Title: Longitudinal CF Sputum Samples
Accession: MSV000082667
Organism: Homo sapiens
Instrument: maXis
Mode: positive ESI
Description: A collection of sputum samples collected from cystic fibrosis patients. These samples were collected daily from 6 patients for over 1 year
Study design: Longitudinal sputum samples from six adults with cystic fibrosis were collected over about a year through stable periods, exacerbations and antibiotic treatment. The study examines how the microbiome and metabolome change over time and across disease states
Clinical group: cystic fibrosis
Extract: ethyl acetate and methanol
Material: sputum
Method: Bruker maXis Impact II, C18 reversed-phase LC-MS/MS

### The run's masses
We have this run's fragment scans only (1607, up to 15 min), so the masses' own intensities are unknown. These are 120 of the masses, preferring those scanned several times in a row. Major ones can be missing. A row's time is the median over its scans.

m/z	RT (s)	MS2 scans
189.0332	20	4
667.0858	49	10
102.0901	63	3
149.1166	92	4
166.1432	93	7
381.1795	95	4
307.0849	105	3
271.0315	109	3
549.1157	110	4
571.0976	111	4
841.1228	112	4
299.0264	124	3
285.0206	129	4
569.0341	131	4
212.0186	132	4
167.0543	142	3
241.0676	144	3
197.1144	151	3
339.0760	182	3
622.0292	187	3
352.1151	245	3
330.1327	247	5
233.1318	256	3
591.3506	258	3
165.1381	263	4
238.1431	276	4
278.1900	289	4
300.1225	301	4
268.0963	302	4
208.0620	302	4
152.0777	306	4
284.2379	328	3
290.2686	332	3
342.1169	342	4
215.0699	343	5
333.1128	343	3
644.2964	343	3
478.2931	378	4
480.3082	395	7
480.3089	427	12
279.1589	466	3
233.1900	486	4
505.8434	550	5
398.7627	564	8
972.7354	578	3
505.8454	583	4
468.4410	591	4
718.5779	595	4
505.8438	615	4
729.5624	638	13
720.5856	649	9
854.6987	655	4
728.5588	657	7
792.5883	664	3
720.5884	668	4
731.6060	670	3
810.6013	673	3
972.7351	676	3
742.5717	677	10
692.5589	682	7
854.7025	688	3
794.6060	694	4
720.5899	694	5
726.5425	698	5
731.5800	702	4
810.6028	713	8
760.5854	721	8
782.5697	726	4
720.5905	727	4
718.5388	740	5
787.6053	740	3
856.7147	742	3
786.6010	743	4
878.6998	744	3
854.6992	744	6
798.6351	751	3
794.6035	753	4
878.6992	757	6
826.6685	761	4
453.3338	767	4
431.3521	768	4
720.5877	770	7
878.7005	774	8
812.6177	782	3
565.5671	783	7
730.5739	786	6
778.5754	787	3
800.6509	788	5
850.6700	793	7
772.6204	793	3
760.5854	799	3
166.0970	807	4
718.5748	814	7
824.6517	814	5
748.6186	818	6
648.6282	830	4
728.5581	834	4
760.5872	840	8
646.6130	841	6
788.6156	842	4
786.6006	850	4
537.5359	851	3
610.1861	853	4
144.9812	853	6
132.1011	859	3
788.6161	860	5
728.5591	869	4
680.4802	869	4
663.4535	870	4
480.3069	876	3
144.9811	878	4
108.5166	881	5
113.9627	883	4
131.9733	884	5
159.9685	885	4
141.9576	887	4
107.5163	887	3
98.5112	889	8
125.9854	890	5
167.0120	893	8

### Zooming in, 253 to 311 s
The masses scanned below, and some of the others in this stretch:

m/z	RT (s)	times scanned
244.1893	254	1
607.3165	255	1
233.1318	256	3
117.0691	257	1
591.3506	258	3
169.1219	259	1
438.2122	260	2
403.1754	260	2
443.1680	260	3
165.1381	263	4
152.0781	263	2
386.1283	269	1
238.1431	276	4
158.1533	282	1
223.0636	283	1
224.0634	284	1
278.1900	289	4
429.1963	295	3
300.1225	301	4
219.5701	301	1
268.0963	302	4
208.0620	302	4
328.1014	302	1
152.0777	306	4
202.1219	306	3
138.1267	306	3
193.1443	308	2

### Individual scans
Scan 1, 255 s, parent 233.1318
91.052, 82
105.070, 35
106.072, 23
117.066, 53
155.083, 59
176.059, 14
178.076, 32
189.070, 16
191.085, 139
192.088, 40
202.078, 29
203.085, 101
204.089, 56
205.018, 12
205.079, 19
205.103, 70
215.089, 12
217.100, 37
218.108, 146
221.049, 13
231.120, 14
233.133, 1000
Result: Ion formula probably C18H17+. A better scan would help confirm this. Confidence 0.79.
Peaks:
- m/z 233.133 C18H17+ precursor
- m/z 217.100 C17H13+
- m/z 203.085 C16H11+
- m/z 191.085 C15H11+
- m/z 189.070 C15H9+
- m/z 105.070 C8H9+

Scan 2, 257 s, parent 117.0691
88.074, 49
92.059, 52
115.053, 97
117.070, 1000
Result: Ion formula probably C9H9+.

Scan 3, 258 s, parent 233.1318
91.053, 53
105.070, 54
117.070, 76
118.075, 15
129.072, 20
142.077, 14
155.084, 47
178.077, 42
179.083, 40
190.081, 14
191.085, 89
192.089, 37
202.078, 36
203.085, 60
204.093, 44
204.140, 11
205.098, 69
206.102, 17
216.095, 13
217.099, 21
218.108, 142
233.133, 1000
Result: Composition C18H17+; not identified further. Confidence 1.00. Class: Dibenzocycloheptenes.
Peaks:
- m/z 233.133 C18H17+ precursor
- m/z 217.099 C17H13+
- m/z 203.085 C16H11+
- m/z 191.085 C15H11+
- m/z 155.084 C12H11+
- m/z 117.070 C9H9+
- m/z 105.070 C8H9+
- m/z 91.053 C7H7+

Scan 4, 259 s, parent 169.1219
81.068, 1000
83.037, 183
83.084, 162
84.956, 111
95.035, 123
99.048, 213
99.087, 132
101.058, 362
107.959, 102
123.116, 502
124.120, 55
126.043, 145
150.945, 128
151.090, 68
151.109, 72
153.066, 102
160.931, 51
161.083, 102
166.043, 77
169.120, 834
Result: Likely formula C10H16O2 ([M+H]+, ion C10H17O2+). Confidence 0.89.
Structure candidates for C10H16O2 [M+H]+, most likely first:
- Chrysanthemic acid, CC(C)=CC1C(C(=O)O)C1(C)C: 0.19
- 2-methyl-2-(3-methylcyclopent-2-en-1-yl)propanoic acid, CC1=CC(C(C)(C)C(=O)O)CC1: 0.04
- 3-propylcyclohexene-1-carboxylic acid, CCCC1C=C(C(=O)O)CCC1: 0.03
- other: 0.74
Peaks:
- m/z 169.120 C10H17O2+ precursor
- m/z 123.116 C9H15+
- m/z 101.058 C5H9O2+
- m/z 83.084 C6H11+
- m/z 81.068 C6H9+

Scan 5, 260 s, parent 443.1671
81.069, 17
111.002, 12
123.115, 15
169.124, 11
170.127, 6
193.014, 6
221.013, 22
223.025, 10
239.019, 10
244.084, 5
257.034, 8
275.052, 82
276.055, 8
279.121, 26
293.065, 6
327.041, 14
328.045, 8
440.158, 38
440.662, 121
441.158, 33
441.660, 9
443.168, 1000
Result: Ion formula probably C22H28NaO8+.

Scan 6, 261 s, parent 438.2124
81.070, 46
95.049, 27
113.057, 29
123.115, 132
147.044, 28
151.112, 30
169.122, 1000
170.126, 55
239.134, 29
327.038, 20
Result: Likely formula C22H28O8 ([M+NH4]+, ion C22H32NO8+). Confidence 0.85.
Peaks:
- m/z 169.122 C10H17O2+
- m/z 81.070 C6H9+

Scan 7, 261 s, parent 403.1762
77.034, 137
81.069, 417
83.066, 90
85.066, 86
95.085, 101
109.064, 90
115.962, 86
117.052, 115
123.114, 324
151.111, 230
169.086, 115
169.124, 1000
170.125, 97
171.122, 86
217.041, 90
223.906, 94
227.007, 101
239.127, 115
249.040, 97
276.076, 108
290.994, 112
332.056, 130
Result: Appears at about the same time as scan 6, and together they fit one molecule, C22H28O8, as [M+NH4]+ there and [M+H-H2O]+ here. So this ion is probably C22H27O7+.

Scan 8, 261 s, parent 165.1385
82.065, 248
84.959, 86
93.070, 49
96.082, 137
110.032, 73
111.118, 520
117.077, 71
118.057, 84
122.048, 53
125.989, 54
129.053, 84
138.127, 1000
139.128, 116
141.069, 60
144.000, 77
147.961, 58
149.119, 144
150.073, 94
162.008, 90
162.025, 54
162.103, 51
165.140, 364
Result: Ion formula probably C10H17N2+. The call may need more than this one scan. Confidence 0.79.
Structure candidates for C10H16N2 [M+H]+, most likely first:
- 2,5-diisocyano-2,5-dimethylhexane, [C-]#[N+]C(C)(C)CCC(C)(C)[N+]#[C-]: 0.25
- 1,8-diisocyanooctane, [C-]#[N+]CCCCCCCC[N+]#[C-]: 0.11
- 2,2,5,5-tetramethylhexanedinitrile, CC(C)(C#N)CCC(C)(C)C#N: 0.08
- 2,5-diisocyano-2,4-dimethylhexane, [C-]#[N+]C(C)C(C)CC(C)(C)[N+]#[C-]: 0.04
- other: 0.52
Peaks:
- m/z 165.140 C10H17N2+ precursor
- m/z 138.127 C9H16N+
- m/z 111.118 C8H15+
- m/z 93.070 C7H9+
- m/z 82.065 C5H8N+

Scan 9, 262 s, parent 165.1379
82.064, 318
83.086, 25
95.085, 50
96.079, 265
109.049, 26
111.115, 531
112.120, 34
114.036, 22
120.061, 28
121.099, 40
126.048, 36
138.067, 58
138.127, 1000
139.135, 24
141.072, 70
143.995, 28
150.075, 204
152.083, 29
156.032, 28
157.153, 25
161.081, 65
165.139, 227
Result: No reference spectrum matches. Candidate ion formulas, none certain: C10H17N2+, score 0.46. Neutral losses: HCN to 138.127. Fragments with one fitting formula: 138.127 C9H16N+, 111.115 C8H15+.

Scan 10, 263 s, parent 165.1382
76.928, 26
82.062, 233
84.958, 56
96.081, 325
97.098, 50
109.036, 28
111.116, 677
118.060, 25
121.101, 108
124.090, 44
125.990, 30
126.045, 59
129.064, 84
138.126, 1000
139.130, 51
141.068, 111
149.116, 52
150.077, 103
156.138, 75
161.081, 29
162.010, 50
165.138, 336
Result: Ion formula probably C10H17N2+. The call may need more than this one scan. Confidence 0.70.
Structure candidates for C10H16N2 [M+H]+, most likely first:
- 2,5-diisocyano-2,5-dimethylhexane, [C-]#[N+]C(C)(C)CCC(C)(C)[N+]#[C-]: 0.22
- 1,8-diisocyanooctane, [C-]#[N+]CCCCCCCC[N+]#[C-]: 0.10
- 2,2,5,5-tetramethylhexanedinitrile, CC(C)(C#N)CCC(C)(C)C#N: 0.07
- 2,5-diisocyano-2,4-dimethylhexane, [C-]#[N+]C(C)C(C)CC(C)(C)[N+]#[C-]: 0.03
- other: 0.58
Peaks:
- m/z 165.138 C10H17N2+ precursor
- m/z 138.126 C9H16N+
- m/z 121.101 C9H13+
- m/z 111.116 C8H15+
- m/z 96.081 C6H10N+

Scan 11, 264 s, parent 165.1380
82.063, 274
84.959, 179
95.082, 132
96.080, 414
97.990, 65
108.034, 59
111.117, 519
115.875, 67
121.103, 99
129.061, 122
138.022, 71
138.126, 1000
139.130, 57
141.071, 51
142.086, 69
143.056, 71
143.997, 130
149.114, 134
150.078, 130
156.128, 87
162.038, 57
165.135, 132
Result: Ion formula probably C10H17N2+. The call may need more than this one scan. Confidence 0.61.
Structure candidates for C10H16N2 [M+H]+, most likely first:
- 2,5-diisocyano-2,5-dimethylhexane, [C-]#[N+]C(C)(C)CCC(C)(C)[N+]#[C-]: 0.19
- 1,8-diisocyanooctane, [C-]#[N+]CCCCCCCC[N+]#[C-]: 0.08
- 2,2,5,5-tetramethylhexanedinitrile, CC(C)(C#N)CCC(C)(C)C#N: 0.06
- 2,5-diisocyano-2,4-dimethylhexane, [C-]#[N+]C(C)C(C)CC(C)(C)[N+]#[C-]: 0.03
- other: 0.64
Peaks:
- m/z 138.126 C9H16N+
- m/z 111.117 C8H15+
- m/z 96.080 C6H10N+

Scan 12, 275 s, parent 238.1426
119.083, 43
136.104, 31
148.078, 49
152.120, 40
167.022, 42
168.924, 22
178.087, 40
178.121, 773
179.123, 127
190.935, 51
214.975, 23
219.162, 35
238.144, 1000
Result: Likely formula C13H19NO3 ([M+H]+, ion C13H20NO3+). A better scan would help confirm this. Confidence 0.82.
Peaks:
- m/z 238.144 C13H20NO3+ precursor
- m/z 178.121 C11H16NO+
- m/z 178.087 C10H12NO2+

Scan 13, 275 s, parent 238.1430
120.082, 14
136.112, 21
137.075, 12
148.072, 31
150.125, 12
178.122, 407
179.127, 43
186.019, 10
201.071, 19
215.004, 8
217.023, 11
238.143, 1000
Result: Likely formula C13H19NO3 ([M+H]+, ion C13H20NO3+). A better scan would help confirm this. Confidence 0.72.
Peaks:
- m/z 238.143 C13H20NO3+ precursor
- m/z 178.122 C11H16NO+
- m/z 136.112 C9H14N+

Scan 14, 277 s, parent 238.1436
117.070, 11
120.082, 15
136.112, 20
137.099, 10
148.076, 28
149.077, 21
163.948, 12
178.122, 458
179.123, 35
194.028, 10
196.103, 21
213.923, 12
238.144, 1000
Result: Likely formula C13H19NO3 ([M+H]+, ion C13H20NO3+). Confidence 0.83.
Peaks:
- m/z 238.144 C13H20NO3+ precursor
- m/z 178.122 C11H16NO+
- m/z 148.076 C9H10NO+
- m/z 136.112 C9H14N+

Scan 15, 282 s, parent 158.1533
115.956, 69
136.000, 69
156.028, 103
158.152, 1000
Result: Ion formula probably C9H20NO+.

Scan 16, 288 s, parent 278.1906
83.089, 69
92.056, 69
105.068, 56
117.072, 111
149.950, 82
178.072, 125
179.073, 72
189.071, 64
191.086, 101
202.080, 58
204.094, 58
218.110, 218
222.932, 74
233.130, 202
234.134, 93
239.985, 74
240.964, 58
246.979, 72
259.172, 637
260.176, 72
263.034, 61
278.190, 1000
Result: Ion formula probably C20H24N+.

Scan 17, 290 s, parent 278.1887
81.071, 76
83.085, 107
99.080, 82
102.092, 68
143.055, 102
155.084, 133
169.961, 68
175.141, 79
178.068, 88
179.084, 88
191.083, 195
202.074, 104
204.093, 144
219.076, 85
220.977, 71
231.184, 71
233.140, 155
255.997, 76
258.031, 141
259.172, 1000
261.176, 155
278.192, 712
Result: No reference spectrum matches. Formula: undetermined. Fragments with one fitting formula: 102.092 C5H12NO+, 83.085 C6H11+.

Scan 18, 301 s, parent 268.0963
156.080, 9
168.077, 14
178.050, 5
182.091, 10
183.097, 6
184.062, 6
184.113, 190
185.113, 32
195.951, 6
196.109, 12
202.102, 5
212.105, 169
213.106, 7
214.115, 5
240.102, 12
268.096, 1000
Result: Composition C16H14NO3+; not identified further. Confidence 0.99. Class: Coumarins and derivatives.
Peaks:
- m/z 268.096 C16H14NO3+ precursor
- m/z 240.102 C15H14NO2+
- m/z 212.105 C14H14NO+
- m/z 184.113 C13H14N+
- m/z 156.080 C11H10N+

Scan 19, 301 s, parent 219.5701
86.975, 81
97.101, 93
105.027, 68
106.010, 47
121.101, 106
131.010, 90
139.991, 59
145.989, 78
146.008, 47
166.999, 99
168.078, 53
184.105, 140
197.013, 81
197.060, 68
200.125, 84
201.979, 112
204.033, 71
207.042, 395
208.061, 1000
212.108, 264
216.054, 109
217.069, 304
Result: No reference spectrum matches. Formula: undetermined.

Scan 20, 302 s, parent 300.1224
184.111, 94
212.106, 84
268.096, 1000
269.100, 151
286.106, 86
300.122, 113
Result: Likely formula C17H17NO4 ([M+H]+, ion C17H18NO4+). Confidence 1.00. Class: Coumarins and derivatives.
Structure candidates for C17H17NO4 [M+H]+, most likely first:
- COC(=O)c1cc2cc3c4c(c2oc1=O)CCCN4CCC3 (in silico): 0.20
- other: 0.80
Peaks:
- m/z 300.122 C17H18NO4+ precursor
- m/z 286.106 C16H16NO4+
- m/z 268.096 C16H14NO3+
- m/z 212.106 C14H14NO+
- m/z 184.111 C13H14N+

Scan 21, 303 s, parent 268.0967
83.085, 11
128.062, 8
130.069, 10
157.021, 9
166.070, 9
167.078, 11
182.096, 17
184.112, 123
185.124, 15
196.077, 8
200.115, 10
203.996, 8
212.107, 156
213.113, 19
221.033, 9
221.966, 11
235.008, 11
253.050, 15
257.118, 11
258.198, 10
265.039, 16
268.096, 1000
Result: Ion formula probably C16H14NO3+. Confidence 0.87.
Peaks:
- m/z 268.096 C16H14NO3+ precursor
- m/z 212.107 C14H14NO+
- m/z 196.077 C13H10NO+
- m/z 184.112 C13H14N+
- m/z 182.096 C13H12N+

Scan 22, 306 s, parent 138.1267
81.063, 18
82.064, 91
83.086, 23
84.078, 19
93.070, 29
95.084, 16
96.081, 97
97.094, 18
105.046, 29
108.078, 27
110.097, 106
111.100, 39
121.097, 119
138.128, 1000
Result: Likely formula C9H15N ([M+H]+, ion C9H16N+). Confidence 0.89.
Peaks:
- m/z 138.128 C9H16N+ precursor
- m/z 110.097 C7H12N+
- m/z 96.081 C6H10N+
- m/z 95.084 C7H11+
- m/z 93.070 C7H9+
- m/z 83.086 C6H11+
- m/z 82.064 C5H8N+

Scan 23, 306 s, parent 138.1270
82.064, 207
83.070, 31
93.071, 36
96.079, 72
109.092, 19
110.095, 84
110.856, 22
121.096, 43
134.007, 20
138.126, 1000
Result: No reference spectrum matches. Formula: undetermined. Neutral losses: C2H4 to 110.095, C3H6 to 96.079, C4H8 to 82.064.

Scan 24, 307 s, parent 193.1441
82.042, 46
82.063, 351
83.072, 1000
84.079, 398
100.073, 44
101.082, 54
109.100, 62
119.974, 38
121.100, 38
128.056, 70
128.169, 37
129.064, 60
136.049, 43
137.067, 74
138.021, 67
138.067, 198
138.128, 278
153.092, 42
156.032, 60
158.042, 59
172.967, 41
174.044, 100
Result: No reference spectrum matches. Candidate ion formulas, none certain: C10H17N4+, score 0.50. Assuming C10H17N4+: assigned product ions: 138.128 C9H16N+, 109.100 C8H13+, 84.079 C5H10N+, 82.063 C5H8N+.

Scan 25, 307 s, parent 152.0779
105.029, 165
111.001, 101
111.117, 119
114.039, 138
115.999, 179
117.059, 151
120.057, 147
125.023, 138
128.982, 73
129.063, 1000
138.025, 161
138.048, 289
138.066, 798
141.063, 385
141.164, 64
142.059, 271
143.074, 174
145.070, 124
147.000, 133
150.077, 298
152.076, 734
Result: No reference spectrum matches. Formula: undetermined.

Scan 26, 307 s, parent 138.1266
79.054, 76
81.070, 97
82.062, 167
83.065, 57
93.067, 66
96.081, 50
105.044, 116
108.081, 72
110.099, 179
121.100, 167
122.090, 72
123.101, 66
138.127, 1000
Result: Ion formula probably C9H16N+. The call may need more than this one scan.

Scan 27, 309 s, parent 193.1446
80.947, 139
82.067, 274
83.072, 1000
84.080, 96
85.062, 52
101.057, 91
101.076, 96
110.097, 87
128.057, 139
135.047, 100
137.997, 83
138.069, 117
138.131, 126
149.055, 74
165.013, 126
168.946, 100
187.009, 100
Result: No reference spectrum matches. Formula: undetermined. Fragments with one fitting formula: 110.097 C7H12N+, 84.080 C5H10N+.

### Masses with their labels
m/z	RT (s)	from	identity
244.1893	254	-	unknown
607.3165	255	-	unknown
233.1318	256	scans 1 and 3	tentatively C18H17+
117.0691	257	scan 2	tentatively C9H9+
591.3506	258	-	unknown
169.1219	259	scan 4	probably C10H16O2 [M+H]+
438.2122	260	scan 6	probably C22H28O8 [M+NH4]+
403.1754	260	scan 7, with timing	probably [M+H-H2O]+ of the molecule that gives 438.2122 (C22H28O8)
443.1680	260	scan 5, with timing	probably [M+Na]+ of the molecule that gives 438.2122 (C22H28O8)
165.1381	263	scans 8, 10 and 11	tentatively C10H17N2+
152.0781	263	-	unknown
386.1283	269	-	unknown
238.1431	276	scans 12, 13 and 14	probably C13H19NO3 [M+H]+
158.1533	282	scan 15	tentatively C9H20NO+
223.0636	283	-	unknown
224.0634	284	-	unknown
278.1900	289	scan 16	tentatively C20H24N+
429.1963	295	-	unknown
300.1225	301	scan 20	probably C17H17NO4 [M+H]+
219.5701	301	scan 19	unknown
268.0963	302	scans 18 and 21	C16H14NO3+
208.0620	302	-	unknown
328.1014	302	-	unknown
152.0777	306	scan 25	unknown
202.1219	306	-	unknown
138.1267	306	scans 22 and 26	probably C9H15N [M+H]+
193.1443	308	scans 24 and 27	unknown

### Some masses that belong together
- At 260 s, 3 masses probably come from one molecule, C22H28O8: 438.2122 [M+NH4]+, 443.1680 [M+Na]+ and 403.1754 [M+H-H2O]+.